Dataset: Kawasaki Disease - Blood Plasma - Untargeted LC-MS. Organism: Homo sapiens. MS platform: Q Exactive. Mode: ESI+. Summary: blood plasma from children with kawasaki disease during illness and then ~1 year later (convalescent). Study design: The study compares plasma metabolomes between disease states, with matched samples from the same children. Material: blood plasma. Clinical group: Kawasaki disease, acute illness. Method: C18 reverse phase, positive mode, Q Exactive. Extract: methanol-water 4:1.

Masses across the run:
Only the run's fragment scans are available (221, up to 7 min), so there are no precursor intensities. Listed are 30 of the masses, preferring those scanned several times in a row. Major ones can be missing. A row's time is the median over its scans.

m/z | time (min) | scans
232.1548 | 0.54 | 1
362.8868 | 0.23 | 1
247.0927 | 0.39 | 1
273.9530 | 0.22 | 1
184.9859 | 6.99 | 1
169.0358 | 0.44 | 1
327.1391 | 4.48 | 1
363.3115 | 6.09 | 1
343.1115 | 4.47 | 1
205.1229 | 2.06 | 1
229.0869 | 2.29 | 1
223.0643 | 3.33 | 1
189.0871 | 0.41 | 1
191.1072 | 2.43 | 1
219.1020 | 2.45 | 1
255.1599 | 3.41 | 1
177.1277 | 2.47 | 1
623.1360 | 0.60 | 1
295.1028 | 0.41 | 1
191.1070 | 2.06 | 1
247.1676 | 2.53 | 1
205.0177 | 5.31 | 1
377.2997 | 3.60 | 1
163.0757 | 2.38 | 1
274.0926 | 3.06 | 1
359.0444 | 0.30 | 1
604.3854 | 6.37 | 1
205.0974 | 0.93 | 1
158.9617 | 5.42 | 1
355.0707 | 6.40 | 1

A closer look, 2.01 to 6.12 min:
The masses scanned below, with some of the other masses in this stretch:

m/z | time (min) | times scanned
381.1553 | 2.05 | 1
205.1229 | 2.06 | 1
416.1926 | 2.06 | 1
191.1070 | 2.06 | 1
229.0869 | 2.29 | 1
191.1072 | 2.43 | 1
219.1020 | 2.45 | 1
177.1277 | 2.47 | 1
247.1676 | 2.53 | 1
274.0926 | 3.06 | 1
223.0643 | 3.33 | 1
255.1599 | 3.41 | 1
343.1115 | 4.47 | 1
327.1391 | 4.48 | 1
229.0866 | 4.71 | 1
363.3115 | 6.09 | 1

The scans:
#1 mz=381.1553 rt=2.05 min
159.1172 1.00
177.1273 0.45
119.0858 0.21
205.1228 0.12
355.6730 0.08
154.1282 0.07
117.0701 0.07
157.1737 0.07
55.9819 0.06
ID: Composition C19H25O8+; not identified further. Estimated probability 1.00.
Assigned peaks:
- 205.1228 C13H17O2+ loss of C6H8O6
- 177.1273 C12H17O+
- 159.1172 C12H15+
- 119.0858 C9H11+
- 117.0701 C9H9+

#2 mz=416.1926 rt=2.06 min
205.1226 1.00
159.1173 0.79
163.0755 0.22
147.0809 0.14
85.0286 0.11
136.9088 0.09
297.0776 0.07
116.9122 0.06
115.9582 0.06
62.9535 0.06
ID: Ion C19H30NO9+, likely [M+NH4]+ of C19H26O9; structure open. Estimated probability 0.97.
Assigned peaks:
- 205.1226 C13H17O2+
- 163.0755 C10H11O2+
- 159.1173 C12H15+
- 147.0809 C10H11O+
- 85.0286 C4H5O2+

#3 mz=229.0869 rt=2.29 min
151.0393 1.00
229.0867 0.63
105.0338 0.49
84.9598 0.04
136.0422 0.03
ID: Ion C14H13O3+, likely [M+H]+ of C14H12O3; structure open. Estimated probability 0.95.
Assigned peaks:
- 229.0867 precursor
- 151.0393 C8H7O3+ loss of C6H6
- 105.0338 C7H5O+ loss of C7H8O2
Ranked candidates for C14H12O3 [M+H]+:
- oxybenzone, COc1ccc(C(=O)c2ccccc2)c(O)c1 (0.44)
- (2-hydroxy-5-methoxyphenyl)-phenylmethanone, COc1ccc(O)c(C(=O)c2ccccc2)c1 (0.06)
- (4-hydroxy-3-methoxyphenyl)-phenylmethanone, COc1cc(C(=O)c2ccccc2)ccc1O (0.05)
- (2,6-dihydroxy-4-methylphenyl)-phenylmethanone, Cc1cc(O)c(C(=O)c2ccccc2)c(O)c1 (0.04)
- not listed (0.41)

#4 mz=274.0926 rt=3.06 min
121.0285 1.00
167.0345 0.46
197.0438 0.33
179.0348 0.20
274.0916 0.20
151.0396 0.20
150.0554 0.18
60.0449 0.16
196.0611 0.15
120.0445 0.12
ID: Composition C11H16NO7+; not identified further. Estimated probability 1.00. Class: Organooxygen compounds.
Assigned peaks:
- 274.0916 precursor
- 197.0438 C9H9O5+ loss of C2H7NO2
- 196.0611 C9H10NO4+ loss of C2H6O3
- 179.0348 C9H7O4+
- 167.0345 C8H7O4+ loss of C3H9NO3
- 151.0396 C8H7O3+ loss of C3H9NO4
- 150.0554 C8H8NO2+ loss of C3H8O5
- 121.0285 C7H5O2+ loss of C4H11NO5
- 120.0445 C7H6NO+ loss of C4H10O6
- 60.0449 C2H6NO+

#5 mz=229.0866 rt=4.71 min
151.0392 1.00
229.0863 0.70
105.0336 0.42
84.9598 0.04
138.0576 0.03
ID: Ion C14H13O3+, likely [M+H]+ of C14H12O3; structure open. Estimated probability 0.96.
Assigned peaks:
- 229.0863 precursor
- 151.0392 C8H7O3+ loss of C6H6
- 105.0336 C7H5O+ loss of C7H8O2
Ranked candidates for C14H12O3 [M+H]+:
- oxybenzone, COc1ccc(C(=O)c2ccccc2)c(O)c1 (0.44)
- (2-hydroxy-5-methoxyphenyl)-phenylmethanone, COc1ccc(O)c(C(=O)c2ccccc2)c1 (0.06)
- (4-hydroxy-3-methoxyphenyl)-phenylmethanone, COc1cc(C(=O)c2ccccc2)ccc1O (0.05)
- not listed (0.45)

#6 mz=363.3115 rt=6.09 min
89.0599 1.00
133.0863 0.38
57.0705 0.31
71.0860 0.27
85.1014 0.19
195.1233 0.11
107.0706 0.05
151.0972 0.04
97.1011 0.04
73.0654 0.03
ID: C20H42O5, [M+H]+: 3,6,9,12-Tetraoxatetracosan-1-ol or an isomer (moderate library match). CCCCCCCCCCCCOCCOCCOCCOCCO Branching and double-bond position are not determined by this spectrum.
Assigned peaks:
- 195.1233 C8H19O5+ loss of C12H24
- 151.0972 C6H15O4+
- 107.0706 C4H11O3+
- 97.1011 C7H13+
- 85.1014 C6H13+
- 73.0654 C4H9O+
- 71.0860 C5H11+
- 57.0705 C4H9+

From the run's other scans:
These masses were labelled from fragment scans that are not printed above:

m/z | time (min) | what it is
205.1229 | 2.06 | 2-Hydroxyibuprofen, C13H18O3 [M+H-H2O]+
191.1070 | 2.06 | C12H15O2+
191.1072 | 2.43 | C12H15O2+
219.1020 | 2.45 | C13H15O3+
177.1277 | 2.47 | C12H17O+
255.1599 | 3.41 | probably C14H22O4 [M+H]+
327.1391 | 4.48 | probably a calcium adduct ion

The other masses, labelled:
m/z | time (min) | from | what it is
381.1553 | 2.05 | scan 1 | C19H25O8+
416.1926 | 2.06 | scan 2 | probably C19H26O9 [M+NH4]+
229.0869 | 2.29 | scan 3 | probably C14H12O3 [M+H]+
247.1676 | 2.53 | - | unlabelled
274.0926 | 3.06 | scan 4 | C11H16NO7+
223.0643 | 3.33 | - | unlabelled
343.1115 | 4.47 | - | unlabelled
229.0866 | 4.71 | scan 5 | probably C14H12O3 [M+H]+
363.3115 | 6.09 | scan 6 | tentatively 3,6,9,12-Tetraoxatetracosan-1-ol or an isomer, C20H42O5 [M+H]+, usually a lab contaminant